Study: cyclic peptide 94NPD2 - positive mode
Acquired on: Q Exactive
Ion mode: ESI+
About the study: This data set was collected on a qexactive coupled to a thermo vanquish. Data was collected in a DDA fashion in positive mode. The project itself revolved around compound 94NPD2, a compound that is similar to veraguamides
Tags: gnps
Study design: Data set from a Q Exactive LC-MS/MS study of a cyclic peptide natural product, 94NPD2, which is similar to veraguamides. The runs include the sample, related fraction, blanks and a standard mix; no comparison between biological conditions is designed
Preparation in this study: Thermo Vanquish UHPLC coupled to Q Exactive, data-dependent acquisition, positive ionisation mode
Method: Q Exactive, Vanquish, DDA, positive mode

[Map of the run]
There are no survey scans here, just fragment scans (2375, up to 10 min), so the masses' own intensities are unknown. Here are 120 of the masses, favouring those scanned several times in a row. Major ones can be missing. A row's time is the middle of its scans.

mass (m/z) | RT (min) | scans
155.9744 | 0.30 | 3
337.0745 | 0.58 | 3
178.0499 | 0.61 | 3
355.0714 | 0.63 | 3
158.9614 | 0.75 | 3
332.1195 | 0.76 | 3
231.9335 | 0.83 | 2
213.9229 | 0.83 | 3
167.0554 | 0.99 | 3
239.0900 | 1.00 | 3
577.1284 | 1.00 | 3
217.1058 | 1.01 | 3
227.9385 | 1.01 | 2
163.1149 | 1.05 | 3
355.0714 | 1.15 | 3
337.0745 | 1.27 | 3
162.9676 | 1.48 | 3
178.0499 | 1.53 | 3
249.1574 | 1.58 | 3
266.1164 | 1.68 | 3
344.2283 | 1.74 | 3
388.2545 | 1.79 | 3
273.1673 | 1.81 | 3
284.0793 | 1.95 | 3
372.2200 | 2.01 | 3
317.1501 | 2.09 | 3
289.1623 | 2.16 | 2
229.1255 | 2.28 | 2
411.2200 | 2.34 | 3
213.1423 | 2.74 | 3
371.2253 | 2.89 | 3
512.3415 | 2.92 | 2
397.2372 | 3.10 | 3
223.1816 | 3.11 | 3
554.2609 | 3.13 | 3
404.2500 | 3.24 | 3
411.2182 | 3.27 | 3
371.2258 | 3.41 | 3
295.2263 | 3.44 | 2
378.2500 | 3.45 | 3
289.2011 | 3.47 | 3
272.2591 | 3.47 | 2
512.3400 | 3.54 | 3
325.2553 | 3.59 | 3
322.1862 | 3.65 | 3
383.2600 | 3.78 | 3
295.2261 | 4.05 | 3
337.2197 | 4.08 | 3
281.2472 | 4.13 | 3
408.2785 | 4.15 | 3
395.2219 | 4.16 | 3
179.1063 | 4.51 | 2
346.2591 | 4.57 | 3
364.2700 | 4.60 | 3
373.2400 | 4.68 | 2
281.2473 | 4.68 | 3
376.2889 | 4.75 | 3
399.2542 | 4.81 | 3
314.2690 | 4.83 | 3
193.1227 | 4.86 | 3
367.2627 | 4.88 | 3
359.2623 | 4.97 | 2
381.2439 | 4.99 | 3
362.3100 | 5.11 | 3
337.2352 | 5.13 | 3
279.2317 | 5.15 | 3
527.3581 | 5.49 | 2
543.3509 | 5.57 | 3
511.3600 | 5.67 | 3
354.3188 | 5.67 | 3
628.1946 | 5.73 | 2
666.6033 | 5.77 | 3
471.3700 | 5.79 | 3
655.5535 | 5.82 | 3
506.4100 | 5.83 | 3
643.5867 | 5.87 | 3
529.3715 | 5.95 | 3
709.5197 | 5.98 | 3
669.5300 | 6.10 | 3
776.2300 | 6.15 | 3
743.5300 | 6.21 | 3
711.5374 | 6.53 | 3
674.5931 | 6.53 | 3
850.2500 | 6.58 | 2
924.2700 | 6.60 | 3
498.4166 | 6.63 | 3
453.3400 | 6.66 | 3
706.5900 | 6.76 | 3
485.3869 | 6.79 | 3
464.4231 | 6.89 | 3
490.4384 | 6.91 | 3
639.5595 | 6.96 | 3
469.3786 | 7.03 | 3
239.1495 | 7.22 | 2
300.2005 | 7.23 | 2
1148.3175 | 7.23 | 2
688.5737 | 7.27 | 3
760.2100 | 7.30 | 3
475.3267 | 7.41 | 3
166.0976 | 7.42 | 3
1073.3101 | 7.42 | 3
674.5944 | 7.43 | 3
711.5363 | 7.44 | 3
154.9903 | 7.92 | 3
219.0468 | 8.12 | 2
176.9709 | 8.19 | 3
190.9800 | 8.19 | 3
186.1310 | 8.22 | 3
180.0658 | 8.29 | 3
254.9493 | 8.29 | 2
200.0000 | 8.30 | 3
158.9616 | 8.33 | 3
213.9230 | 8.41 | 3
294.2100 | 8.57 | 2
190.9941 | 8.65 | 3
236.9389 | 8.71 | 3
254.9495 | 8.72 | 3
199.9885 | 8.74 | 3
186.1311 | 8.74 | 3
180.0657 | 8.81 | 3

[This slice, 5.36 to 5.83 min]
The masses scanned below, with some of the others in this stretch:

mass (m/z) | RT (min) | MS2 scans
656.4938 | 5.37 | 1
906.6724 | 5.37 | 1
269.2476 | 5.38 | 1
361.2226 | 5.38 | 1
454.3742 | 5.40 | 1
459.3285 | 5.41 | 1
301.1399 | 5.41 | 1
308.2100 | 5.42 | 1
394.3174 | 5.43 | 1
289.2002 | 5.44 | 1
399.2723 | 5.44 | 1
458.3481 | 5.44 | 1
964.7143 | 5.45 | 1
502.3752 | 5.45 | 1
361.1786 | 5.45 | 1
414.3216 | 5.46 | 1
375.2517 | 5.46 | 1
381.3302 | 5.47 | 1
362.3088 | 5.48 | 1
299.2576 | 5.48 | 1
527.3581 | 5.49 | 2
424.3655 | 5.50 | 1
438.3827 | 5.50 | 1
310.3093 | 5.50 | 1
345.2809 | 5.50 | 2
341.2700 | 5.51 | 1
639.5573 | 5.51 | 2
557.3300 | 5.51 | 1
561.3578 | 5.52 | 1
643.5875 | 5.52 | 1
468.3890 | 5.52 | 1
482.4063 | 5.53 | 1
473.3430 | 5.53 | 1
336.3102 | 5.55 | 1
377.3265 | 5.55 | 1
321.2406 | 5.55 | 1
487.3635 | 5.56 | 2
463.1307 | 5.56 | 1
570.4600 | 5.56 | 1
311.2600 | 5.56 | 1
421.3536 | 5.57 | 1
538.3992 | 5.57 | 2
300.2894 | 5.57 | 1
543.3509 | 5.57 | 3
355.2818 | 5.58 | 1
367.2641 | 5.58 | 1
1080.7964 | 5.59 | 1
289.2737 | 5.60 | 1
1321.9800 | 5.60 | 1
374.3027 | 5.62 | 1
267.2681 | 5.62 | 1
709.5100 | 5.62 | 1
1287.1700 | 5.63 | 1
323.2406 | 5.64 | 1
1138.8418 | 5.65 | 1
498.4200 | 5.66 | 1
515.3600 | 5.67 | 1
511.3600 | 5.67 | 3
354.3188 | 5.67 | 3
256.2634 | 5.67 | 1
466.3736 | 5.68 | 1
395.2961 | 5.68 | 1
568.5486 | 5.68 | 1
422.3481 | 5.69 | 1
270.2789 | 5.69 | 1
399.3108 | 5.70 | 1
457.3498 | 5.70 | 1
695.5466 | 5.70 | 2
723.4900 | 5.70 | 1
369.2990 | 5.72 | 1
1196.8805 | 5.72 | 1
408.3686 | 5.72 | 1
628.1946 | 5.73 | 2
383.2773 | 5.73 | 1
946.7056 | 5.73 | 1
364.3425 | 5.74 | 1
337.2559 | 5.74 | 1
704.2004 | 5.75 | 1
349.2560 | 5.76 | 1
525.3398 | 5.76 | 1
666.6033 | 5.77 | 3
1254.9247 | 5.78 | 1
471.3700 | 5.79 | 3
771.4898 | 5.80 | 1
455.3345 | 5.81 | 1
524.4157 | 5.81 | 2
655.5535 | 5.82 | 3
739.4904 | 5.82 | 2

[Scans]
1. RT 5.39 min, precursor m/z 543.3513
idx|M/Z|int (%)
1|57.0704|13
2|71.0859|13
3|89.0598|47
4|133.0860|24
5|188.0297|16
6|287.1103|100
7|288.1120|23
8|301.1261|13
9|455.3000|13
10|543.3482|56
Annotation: By mass alone: 89.0598 C4H9O2+, 71.0859 C5H11+, 57.0704 C4H9+. Commonly read as 89.0598 (polyethylene glycol unit), though other structures fit. No formula scored well. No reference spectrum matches.

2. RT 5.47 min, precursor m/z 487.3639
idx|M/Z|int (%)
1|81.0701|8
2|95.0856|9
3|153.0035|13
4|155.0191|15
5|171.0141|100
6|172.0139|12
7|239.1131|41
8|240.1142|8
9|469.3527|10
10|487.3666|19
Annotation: Best ion formula, uncertain: C25H52NaO7+. Another ion of the same compound would help confirm this. Some main peaks are unassigned, so the spectrum may be mixed.

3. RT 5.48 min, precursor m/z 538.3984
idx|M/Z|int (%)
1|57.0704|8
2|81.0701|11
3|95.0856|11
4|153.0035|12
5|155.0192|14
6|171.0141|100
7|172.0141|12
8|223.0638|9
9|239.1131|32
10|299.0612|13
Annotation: By mass alone: 95.0856 C7H11+, 81.0701 C6H9+, 57.0704 C4H9+. No formula scored well. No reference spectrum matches.

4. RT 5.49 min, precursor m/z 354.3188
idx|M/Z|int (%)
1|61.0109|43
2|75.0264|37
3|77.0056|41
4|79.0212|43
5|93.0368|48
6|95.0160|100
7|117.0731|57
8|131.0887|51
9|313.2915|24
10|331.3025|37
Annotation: No formula scored well. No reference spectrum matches.

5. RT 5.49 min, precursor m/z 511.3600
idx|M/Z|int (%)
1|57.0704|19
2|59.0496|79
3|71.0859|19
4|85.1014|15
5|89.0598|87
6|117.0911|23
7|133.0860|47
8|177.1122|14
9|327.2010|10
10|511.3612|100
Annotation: By mass alone: 89.0598 C4H9O2+, 85.1014 C6H13+, 71.0859 C5H11+, 59.0496 C3H7O+, 57.0704 C4H9+. Commonly read as 89.0598 (polyethylene glycol unit), though other structures fit. No formula scored well. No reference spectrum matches.

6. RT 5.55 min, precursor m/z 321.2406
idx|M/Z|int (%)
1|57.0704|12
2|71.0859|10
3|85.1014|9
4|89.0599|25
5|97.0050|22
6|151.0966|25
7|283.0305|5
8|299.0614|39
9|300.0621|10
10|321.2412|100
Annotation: Best ion formula, uncertain: C18H34NaO3+. This spectrum alone may not be enough to confirm it.
Possible structures for C18H34O3 [M+Na]+ (probability):
- FA 18:1+1O, CCCCCCCCC1OC1CCCCCCCC(=O)O: 27%
- not listed: 73%
Assigned peaks:
- 321.2412 = C18H34NaO3+ precursor
- 85.1014 = C6H13+
- 71.0859 = C5H11+
- 57.0704 = C4H9+

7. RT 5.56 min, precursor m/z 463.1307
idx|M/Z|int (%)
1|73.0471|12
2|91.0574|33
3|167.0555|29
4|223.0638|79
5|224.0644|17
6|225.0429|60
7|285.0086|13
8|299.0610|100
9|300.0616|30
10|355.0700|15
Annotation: Likely siloxane background ion.

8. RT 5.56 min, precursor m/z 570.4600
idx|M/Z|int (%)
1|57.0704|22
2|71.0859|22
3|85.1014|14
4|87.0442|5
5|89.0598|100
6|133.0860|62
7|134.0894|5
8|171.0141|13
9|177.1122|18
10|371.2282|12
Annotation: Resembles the [M+NH4]+ spectrum of Polidocanol (CCCCCCCCCCCCOCCOCCOCCOCCOCCOCCOCCOCCOCCO, m/z 600.4681); the precursor differs by -CH2O. Likely C29H60O9, observed as [M+NH4]+. The link is tentative.
Assigned peaks:
- 177.1122 = C8H17O4+
- 133.0860 = C6H13O3+
- 89.0598 = C4H9O2+
- 87.0442 = C4H7O2+
- 85.1014 = C6H13+
- 71.0859 = C5H11+
- 57.0704 = C4H9+

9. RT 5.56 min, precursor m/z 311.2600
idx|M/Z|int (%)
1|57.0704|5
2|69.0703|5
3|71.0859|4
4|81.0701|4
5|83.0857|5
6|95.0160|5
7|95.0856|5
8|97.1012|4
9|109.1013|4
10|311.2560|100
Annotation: By mass alone: 109.1013 C8H13+, 97.1012 C7H13+, 95.0856 C7H11+, 83.0857 C6H11+, 81.0701 C6H9+, 71.0859 C5H11+, 69.0703 C5H9+, 57.0704 C4H9+. No formula scored well. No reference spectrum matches.

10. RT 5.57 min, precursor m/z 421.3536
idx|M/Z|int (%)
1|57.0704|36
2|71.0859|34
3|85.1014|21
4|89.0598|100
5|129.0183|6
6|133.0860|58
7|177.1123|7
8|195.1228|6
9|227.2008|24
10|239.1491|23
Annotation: Likely formula C23H48O6 ([M+H]+, ion C23H49O6+).
Possible structures for C23H48O6 [M+H]+ (probability):
- 2-[2-[2-[2-(2-tridecoxyethoxy)ethoxy]ethoxy]ethoxy]ethanol, CCCCCCCCCCCCCOCCOCCOCCOCCOCCO: 48%
- not listed: 52%
Assigned peaks:
- 239.1491 = C10H23O6+
- 227.2008 = C14H27O2+
- 195.1228 = C8H19O5+
- 85.1014 = C6H13+
- 71.0859 = C5H11+
- 57.0704 = C4H9+

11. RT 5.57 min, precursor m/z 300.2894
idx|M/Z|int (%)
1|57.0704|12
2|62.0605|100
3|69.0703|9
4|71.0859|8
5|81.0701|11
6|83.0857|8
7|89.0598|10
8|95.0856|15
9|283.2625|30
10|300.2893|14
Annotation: Neutral formula C18H37NO2 ([M+H]+); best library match Palmitoylethanolamide, SMILES CCCCCCCCCCCCCCCC(=O)NCCO. Chain isomers are possible.
Assigned peaks:
- 300.2893 = C18H38NO2+ precursor
- 283.2625 = C18H35O2+ loss of NH3
- 95.0856 = C7H11+
- 83.0857 = C6H11+
- 81.0701 = C6H9+
- 71.0859 = C5H11+
- 69.0703 = C5H9+
- 62.0605 = C2H8NO+
- 57.0704 = C4H9+

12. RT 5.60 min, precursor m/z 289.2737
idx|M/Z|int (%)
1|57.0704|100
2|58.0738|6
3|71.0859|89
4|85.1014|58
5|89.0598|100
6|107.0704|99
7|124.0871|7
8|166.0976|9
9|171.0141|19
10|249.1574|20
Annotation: Likely formula C17H36O3 ([M+H]+, ion C17H37O3+).
Possible structures for C17H36O3 [M+H]+ (probability):
- 2-(2-tridecoxyethoxy)ethanol, CCCCCCCCCCCCCOCCOCCO: 27%
- not listed: 73%
Assigned peaks:
- 107.0704 = C4H11O3+
- 85.1014 = C6H13+
- 71.0859 = C5H11+
- 57.0704 = C4H9+

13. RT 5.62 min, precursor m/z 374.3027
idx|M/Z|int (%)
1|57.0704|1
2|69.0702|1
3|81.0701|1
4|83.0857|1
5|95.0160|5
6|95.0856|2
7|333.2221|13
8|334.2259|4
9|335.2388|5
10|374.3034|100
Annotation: By mass alone: 95.0856 C7H11+, 83.0857 C6H11+, 81.0701 C6H9+, 69.0702 C5H9+, 57.0704 C4H9+. No formula scored well. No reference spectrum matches.

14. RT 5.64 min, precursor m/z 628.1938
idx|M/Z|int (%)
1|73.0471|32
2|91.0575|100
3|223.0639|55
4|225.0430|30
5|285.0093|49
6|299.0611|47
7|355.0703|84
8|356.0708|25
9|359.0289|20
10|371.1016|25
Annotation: Likely siloxane background ion.

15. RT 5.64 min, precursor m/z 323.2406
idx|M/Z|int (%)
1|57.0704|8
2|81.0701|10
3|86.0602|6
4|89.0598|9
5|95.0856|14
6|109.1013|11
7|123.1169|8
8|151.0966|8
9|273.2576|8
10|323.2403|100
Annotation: By mass alone: 123.1169 C9H15+, 109.1013 C8H13+, 95.0856 C7H11+, 89.0598 C4H9O2+, 86.0602 C4H8NO+, 81.0701 C6H9+, 57.0704 C4H9+. Commonly read as 89.0598 (polyethylene glycol unit), though other structures fit. No formula scored well. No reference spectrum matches.

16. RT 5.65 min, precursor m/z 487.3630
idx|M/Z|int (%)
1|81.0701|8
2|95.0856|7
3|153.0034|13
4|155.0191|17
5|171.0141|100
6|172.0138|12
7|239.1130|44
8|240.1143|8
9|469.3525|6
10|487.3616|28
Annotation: By mass alone: 95.0856 C7H11+, 81.0701 C6H9+. No formula scored well. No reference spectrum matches.

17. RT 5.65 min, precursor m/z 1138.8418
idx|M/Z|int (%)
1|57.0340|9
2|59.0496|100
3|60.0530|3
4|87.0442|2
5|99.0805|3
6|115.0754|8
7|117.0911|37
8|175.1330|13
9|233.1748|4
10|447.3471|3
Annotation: [M+NH4]+ of C57H116O20; best candidate, uncertain: CC(O)COC(C)COC(C)COC(C)COC(C)COC(C)COC(C)COC(C)COC(C)COC(C)COC(C)COC(C)COC(C)COC(C)COC(C)COC(C)COC(C)COC(C)COC(C)CO.
Possible structures for C57H116O20 [M+NH4]+ (probability):
- CC(O)COC(C)COC(C)COC(C)COC(C)COC(C)COC(C)COC(C)COC(C)COC(C)COC(C)COC(C)COC(C)COC(C)COC(C)COC(C)COC(C)COC(C)COC(C)CO: 56%
- not listed: 44%
Assigned peaks:
- 175.1330 = C9H19O3+
- 117.0911 = C6H13O2+
- 115.0754 = C6H11O2+
- 59.0496 = C3H7O+
- 57.0340 = C3H5O+

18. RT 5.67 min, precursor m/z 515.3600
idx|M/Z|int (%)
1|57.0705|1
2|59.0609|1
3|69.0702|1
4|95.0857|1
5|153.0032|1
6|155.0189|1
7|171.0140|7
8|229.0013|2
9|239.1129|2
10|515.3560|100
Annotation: By mass alone: 95.0857 C7H11+, 69.0702 C5H9+, 59.0609 C2H7N2+, 57.0705 C4H9+. No formula scored well. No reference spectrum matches.

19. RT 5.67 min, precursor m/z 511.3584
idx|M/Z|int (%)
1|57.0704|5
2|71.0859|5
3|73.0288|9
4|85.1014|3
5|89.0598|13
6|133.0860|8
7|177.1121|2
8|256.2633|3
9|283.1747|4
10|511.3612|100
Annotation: By mass alone: 89.0598 C4H9O2+, 85.1014 C6H13+, 73.0288 C3H5O2+, 71.0859 C5H11+, 57.0704 C4H9+. Commonly read as 89.0598 (polyethylene glycol unit), though other structures fit. No formula scored well. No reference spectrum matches.

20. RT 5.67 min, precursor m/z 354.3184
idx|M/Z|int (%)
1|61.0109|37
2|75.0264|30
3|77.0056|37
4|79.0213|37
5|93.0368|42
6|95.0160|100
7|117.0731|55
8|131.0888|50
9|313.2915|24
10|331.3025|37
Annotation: No formula scored well. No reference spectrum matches.

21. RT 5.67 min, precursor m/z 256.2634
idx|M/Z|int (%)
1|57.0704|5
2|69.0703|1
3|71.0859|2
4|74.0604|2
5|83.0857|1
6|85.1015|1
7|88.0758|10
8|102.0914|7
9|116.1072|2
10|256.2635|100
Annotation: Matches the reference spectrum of Palmitamide. Formula C16H33NO, ion [M+H]+, structure CCCCCCCCCCCCCCCC(N)=O. Chain isomers are possible.
Assigned peaks:
- 256.2635 = C16H34NO+ precursor
- 116.1072 = C6H14NO+
- 102.0914 = C5H12NO+
- 88.0758 = C4H10NO+
- 85.1015 = C6H13+
- 83.0857 = C6H11+
- 74.0604 = C3H8NO+
- 71.0859 = C5H11+
- 69.0703 = C5H9+
- 57.0704 = C4H9+

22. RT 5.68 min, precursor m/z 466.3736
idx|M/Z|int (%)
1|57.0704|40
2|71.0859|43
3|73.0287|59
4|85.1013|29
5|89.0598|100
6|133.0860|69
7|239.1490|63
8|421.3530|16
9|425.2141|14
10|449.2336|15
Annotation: Best ion formula, uncertain: C24H52NO7+. This spectrum alone may not be enough to confirm it.
Assigned peaks:
- 421.3530 = C23H49O6+ loss of CH3NO
- 239.1490 = C10H23O6+
- 85.1013 = C6H13+
- 73.0287 = C3H5O2+
- 71.0859 = C5H11+
- 57.0704 = C4H9+

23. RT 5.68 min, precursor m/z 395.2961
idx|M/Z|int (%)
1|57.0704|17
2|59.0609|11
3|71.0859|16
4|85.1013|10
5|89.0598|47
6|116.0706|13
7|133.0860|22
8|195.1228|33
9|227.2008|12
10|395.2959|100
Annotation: By mass alone: 116.0706 C5H10NO2+, 89.0598 C4H9O2+, 85.1013 C6H13+, 71.0859 C5H11+, 59.0609 C2H7N2+, 57.0704 C4H9+. Commonly read as 89.0598 (polyethylene glycol unit), though other structures fit. No formula scored well. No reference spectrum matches.

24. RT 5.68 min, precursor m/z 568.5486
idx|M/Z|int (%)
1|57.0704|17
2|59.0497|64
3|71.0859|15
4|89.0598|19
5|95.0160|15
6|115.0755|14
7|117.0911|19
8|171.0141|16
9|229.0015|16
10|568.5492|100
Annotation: By mass alone: 89.0598 C4H9O2+, 71.0859 C5H11+, 59.0497 C3H7O+, 57.0704 C4H9+. Commonly read as 89.0598 (polyethylene glycol unit), though other structures fit. No formula scored well. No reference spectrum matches.

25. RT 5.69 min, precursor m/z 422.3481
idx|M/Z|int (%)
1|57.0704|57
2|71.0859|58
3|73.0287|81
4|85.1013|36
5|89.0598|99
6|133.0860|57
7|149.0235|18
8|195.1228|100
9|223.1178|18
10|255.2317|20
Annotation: Likely formula C22H44O6 ([M+NH4]+, ion C22H48NO6+).
Possible structures for C22H44O6 [M+NH4]+ (probability):
- CCCCCCCCCCCCCOCCOCCOCCOCCOC=O (in silico): 20%
- not listed: 80%
Assigned peaks:
- 223.1178 = C9H19O6+
- 195.1228 = C8H19O5+
- 85.1013 = C6H13+
- 73.0287 = C3H5O2+
- 71.0859 = C5H11+
- 57.0704 = C4H9+

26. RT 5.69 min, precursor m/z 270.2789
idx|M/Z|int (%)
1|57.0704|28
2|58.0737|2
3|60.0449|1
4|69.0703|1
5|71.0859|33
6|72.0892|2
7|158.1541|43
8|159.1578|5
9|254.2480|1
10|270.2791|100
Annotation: Likely formula C17H35NO ([M+H]+, ion C17H36NO+).
Possible structures for C17H35NO [M+H]+ (probability):
- N,N-bis(2-ethylhexyl)formamide, CCCCC(CC)CN(C=O)CC(CC)CCCC: 28%
- N,N-dioctylformamide, CCCCCCCCN(C=O)CCCCCCCC: 6%
- N-octylnonanamide, CCCCCCCCNC(=O)CCCCCCCC: 4%
- not listed: 62%
Assigned peaks:
- 270.2791 = C17H36NO+ precursor
- 158.1541 = C9H20NO+
- 71.0859 = C5H11+
- 57.0704 = C4H9+

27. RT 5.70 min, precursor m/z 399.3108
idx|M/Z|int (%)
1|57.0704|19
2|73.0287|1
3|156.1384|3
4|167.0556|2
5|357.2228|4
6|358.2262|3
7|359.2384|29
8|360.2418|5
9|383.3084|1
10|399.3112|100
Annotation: By mass alone: 73.0287 C3H5O2+, 57.0704 C4H9+. No formula scored well. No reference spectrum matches.

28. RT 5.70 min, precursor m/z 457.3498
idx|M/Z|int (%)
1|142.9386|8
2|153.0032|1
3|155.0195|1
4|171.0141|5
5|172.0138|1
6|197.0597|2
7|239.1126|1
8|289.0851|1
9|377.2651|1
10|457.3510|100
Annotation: No formula scored well. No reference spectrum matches.

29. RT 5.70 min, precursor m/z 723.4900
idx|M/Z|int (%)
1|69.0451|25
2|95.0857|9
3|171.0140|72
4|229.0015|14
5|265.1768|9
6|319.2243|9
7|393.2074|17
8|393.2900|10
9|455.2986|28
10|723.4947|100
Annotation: By mass alone: 95.0857 C7H11+, 69.0451 C3H5N2+. No formula scored well. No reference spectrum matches.

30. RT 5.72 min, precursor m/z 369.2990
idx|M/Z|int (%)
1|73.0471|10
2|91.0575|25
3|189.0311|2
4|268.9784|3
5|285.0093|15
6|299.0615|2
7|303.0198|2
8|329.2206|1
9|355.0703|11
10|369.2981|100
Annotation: The ion is C20H42NaO4+. Another ion of the same compound would help confirm this.

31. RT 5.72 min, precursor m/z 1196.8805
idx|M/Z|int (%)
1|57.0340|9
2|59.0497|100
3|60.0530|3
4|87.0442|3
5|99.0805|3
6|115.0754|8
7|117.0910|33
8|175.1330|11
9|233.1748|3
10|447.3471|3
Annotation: [M+NH4]+ of C60H122O21; best candidate, uncertain: CC(O)COC(C)COC(C)COC(C)COC(C)COC(C)COC(C)COC(C)COC(C)COC(C)COC(C)COC(C)COC(C)COC(C)COC(C)COC(C)COC(C)COC(C)COC(C)COC(C)CO.
Possible structures for C60H122O21 [M+NH4]+ (probability):
- CC(O)COC(C)COC(C)COC(C)COC(C)COC(C)COC(C)COC(C)COC(C)COC(C)COC(C)COC(C)COC(C)COC(C)COC(C)COC(C)COC(C)COC(C)COC(C)COC(C)CO: 53%
- not listed: 47%
Assigned peaks:
- 175.1330 = C9H19O3+
- 117.0910 = C6H13O2+
- 115.0754 = C6H11O2+
- 59.0497 = C3H7O+
- 57.0340 = C3H5O+

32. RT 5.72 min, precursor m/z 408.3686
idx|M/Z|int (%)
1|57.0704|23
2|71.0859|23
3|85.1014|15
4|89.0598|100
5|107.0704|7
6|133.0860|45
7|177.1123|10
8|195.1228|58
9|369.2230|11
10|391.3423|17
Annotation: Tentatively 2-[2-[2-(2-tetradecoxyethoxy)ethoxy]ethoxy]ethanol, CCCCCCCCCCCCCCOCCOCCOCCOCCO or a related isomer (C22H46O5, [M+NH4]+). Class: Organooxygen compounds.
Assigned peaks:
- 391.3423 = C22H47O5+ loss of NH3
- 195.1228 = C8H19O5+
- 107.0704 = C4H11O3+
- 85.1014 = C6H13+
- 71.0859 = C5H11+
- 57.0704 = C4H9+

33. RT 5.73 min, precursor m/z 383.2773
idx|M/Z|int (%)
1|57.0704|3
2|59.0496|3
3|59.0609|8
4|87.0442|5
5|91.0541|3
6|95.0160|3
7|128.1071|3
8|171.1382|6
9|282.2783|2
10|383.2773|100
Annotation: Best ion formula, uncertain: C20H40NaO5+. Another ion of the same compound would help confirm this.
Assigned peaks:
- 383.2773 = C20H40NaO5+ precursor
- 171.1382 = C10H19O2+
- 91.0541 = C7H7+
- 87.0442 = C4H7O2+
- 59.0496 = C3H7O+
- 57.0704 = C4H9+

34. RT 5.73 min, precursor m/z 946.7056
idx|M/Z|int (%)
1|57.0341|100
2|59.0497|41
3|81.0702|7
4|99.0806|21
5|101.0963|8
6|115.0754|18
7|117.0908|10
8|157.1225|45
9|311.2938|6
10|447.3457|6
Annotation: By mass alone: 81.0702 C6H9+, 59.0497 C3H7O+, 57.0341 C3H5O+. No formula scored well. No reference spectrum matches.

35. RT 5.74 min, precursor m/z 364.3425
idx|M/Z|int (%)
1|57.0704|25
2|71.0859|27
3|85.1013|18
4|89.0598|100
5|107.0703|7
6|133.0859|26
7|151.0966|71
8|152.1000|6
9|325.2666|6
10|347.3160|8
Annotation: Tentatively 2-[2-(2-tetradecoxyethoxy)ethoxy]ethanol, CCCCCCCCCCCCCCOCCOCCOCCO or a related isomer (C20H42O4, [M+NH4]+).
Assigned peaks:
- 347.3160 = C20H43O4+ loss of NH3
- 151.0966 = C6H15O4+
- 107.0703 = C4H11O3+
- 85.1013 = C6H13+
- 71.0859 = C5H11+
- 57.0704 = C4H9+

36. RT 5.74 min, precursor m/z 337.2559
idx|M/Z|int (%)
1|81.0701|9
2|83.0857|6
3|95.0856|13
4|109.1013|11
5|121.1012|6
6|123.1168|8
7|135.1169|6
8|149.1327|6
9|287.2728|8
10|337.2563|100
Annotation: Tentative formulas, best first: C21H37OS+, score 0.80. Under C21H37OS+: fragments: 287.2728 C21H35+, 149.1327 C11H17+, 135.1169 C10H15+, 123.1168 C9H15+, 121.1012 C9H13+, 109.1013 C8H13+, 95.0856 C7H11+, 83.0857 C6H11+, 81.0701 C6H9+. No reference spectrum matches.

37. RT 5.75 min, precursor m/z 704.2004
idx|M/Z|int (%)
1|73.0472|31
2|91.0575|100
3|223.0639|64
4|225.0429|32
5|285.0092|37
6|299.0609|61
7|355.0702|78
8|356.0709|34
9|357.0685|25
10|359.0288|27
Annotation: Likely siloxane background ion.

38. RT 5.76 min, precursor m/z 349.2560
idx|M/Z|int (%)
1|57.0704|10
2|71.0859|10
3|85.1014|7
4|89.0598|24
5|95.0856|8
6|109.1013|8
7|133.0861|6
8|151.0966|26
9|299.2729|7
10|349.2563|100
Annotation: By mass alone: 109.1013 C8H13+, 95.0856 C7H11+, 89.0598 C4H9O2+, 85.1014 C6H13+, 71.0859 C5H11+, 57.0704 C4H9+. Commonly read as 89.0598 (polyethylene glycol unit), though other structures fit. No formula scored well. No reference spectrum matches.

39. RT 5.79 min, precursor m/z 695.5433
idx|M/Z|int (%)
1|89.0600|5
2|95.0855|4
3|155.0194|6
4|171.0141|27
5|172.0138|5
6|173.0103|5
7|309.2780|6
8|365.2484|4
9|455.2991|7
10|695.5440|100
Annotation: By mass alone: 95.0855 C7H11+, 89.0600 C4H9O2+. Commonly read as 89.0600 (polyethylene glycol unit), though other structures fit. No formula scored well. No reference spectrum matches.

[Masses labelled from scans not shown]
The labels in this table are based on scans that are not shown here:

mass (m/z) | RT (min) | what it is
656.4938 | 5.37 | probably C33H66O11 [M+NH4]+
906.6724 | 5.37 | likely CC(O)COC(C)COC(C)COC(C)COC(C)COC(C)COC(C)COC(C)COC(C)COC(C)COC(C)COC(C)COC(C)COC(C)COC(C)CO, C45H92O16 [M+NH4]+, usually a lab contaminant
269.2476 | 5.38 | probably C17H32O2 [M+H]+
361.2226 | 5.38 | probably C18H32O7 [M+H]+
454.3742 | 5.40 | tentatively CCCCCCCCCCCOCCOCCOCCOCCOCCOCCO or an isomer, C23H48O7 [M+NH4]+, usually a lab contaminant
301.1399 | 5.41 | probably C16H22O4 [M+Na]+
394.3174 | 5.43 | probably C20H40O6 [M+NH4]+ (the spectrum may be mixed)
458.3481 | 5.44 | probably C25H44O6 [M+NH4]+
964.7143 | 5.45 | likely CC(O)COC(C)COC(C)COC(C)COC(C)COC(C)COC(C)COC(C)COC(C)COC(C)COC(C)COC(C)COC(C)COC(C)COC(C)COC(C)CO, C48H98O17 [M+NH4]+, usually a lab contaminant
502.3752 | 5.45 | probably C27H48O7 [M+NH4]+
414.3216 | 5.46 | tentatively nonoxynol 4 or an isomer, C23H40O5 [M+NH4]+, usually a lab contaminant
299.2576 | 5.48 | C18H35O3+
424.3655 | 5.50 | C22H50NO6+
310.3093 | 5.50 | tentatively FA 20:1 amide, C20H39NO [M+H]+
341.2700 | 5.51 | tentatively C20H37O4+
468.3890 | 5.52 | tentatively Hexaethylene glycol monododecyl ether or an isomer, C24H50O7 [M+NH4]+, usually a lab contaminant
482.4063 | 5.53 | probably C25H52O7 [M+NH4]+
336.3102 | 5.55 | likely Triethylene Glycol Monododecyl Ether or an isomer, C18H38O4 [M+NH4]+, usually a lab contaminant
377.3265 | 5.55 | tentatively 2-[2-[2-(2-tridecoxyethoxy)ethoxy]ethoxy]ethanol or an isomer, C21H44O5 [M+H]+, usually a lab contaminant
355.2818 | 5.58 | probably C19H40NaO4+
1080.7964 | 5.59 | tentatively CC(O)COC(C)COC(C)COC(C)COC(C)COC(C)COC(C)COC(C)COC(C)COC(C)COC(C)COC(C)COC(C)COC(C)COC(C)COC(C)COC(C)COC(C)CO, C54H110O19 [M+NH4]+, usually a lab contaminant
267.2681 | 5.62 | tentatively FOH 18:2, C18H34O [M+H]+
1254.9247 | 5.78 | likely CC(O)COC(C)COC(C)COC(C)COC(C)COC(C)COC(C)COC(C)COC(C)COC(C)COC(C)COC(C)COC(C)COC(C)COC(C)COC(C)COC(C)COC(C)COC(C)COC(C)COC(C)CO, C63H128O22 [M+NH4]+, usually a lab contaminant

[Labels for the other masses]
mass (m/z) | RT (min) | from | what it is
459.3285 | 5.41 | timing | probably [M+Na]+ of the molecule that gives 454.3742 (tentatively CCCCCCCCCCCOCCOCCOCCOCCOCCOCCO or an isomer), usually a lab contaminant
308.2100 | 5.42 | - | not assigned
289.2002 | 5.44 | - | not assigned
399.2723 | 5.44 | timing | probably [M+Na]+ of the molecule that gives 394.3174 (C20H40O6)
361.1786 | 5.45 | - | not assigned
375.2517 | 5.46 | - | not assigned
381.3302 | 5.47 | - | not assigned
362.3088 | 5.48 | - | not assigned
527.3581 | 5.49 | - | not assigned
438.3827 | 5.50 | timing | probably [M+NH4]+ of the molecule that gives 421.3536 (C23H48O6)
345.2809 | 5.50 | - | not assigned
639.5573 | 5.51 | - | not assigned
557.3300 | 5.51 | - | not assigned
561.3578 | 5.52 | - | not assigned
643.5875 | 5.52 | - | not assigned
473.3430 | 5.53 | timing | probably [M+Na]+ of the molecule that gives 468.3890 (tentatively Hexaethylene glycol monododecyl ether or an isomer), usually a lab contaminant
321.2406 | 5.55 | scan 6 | tentatively C18H34NaO3+
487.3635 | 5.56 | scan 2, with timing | probably [M+Na]+ of the molecule that gives 482.4063 (C25H52O7)
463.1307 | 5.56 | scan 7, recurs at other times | probably a siloxane background ion (perhaps background, or a peak's tail)
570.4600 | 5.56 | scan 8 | probably C29H60O9 [M+NH4]+
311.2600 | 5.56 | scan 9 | not assigned
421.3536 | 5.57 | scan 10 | probably C23H48O6 [M+H]+
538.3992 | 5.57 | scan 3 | not assigned
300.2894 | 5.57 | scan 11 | putatively Palmitoylethanolamide or an isomer, C18H37NO2 [M+H]+
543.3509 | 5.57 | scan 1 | not assigned
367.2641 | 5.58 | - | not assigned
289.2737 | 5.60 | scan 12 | probably C17H36O3 [M+H]+
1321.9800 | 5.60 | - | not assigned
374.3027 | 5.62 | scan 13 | not assigned
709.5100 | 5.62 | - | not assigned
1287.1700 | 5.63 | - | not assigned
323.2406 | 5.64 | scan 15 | not assigned
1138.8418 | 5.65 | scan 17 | tentatively CC(O)COC(C)COC(C)COC(C)COC(C)COC(C)COC(C)COC(C)COC(C)COC(C)COC(C)COC(C)COC(C)COC(C)COC(C)COC(C)COC(C)COC(C)COC(C)CO, C57H116O20 [M+NH4]+, usually a lab contaminant
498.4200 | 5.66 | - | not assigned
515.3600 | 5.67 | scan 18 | not assigned
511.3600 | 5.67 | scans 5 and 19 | not assigned
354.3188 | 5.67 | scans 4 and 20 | not assigned
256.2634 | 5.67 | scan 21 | putatively Palmitamide or an isomer, C16H33NO [M+H]+, usually a lab contaminant
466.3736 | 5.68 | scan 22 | tentatively C24H52NO7+
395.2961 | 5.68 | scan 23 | not assigned
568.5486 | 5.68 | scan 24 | not assigned
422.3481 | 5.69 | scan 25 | probably C22H44O6 [M+NH4]+
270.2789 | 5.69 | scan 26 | probably C17H35NO [M+H]+
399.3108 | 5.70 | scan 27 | not assigned
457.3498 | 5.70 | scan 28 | not assigned
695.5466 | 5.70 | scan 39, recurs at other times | not assigned (perhaps background, or a peak's tail)
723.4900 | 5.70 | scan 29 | not assigned
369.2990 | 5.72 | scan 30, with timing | probably [M+Na]+ of the molecule that gives 364.3425 (tentatively 2-[2-(2-tetradecoxyethoxy)ethoxy]ethanol or an isomer), usually a lab contaminant
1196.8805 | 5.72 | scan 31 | tentatively CC(O)COC(C)COC(C)COC(C)COC(C)COC(C)COC(C)COC(C)COC(C)COC(C)COC(C)COC(C)COC(C)COC(C)COC(C)COC(C)COC(C)COC(C)COC(C)COC(C)CO, C60H122O21 [M+NH4]+, usually a lab contaminant
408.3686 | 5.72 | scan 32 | tentatively 2-[2-[2-(2-tetradecoxyethoxy)ethoxy]ethoxy]ethanol or an isomer, C22H46O5 [M+NH4]+, usually a lab contaminant
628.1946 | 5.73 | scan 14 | probably a siloxane background ion
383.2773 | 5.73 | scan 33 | tentatively C20H40NaO5+
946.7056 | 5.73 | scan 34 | not assigned
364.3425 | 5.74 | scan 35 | tentatively 2-[2-(2-tetradecoxyethoxy)ethoxy]ethanol or an isomer, C20H42O4 [M+NH4]+, usually a lab contaminant
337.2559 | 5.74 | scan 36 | not assigned
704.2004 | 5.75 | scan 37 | probably a siloxane background ion
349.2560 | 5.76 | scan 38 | not assigned
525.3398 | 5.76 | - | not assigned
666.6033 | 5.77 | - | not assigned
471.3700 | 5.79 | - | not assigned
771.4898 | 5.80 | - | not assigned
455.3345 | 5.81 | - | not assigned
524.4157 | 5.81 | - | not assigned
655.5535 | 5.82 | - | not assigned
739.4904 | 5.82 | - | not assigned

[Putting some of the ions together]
- At 5.40 min, 2 masses probably come from one molecule, tentatively CCCCCCCCCCCOCCOCCOCCOCCOCCOCCO or an isomer (C23H48O7), usually a lab contaminant: 454.3742 [M+NH4]+ and 459.3285 [M+Na]+.
- At 5.43 min, 2 masses probably come from one molecule, C20H40O6: 394.3174 [M+NH4]+ and 399.2723 [M+Na]+.
- At 5.52 min, 2 masses probably come from one molecule, tentatively Hexaethylene glycol monododecyl ether or an isomer (C24H50O7), usually a lab contaminant: 468.3890 [M+NH4]+ and 473.3430 [M+Na]+.
- At 5.53 min, 2 masses probably come from one molecule, C25H52O7: 482.4063 [M+NH4]+ and 487.3635 [M+Na]+.
- At 5.57 min, 2 masses probably come from one molecule, C23H48O6: 421.3536 [M+H]+ and 438.3827 [M+NH4]+.
- At 5.74 min, 2 masses probably come from one molecule, tentatively 2-[2-(2-tetradecoxyethoxy)ethoxy]ethanol or an isomer (C20H42O4), usually a lab contaminant: 364.3425 [M+NH4]+ and 369.2990 [M+Na]+.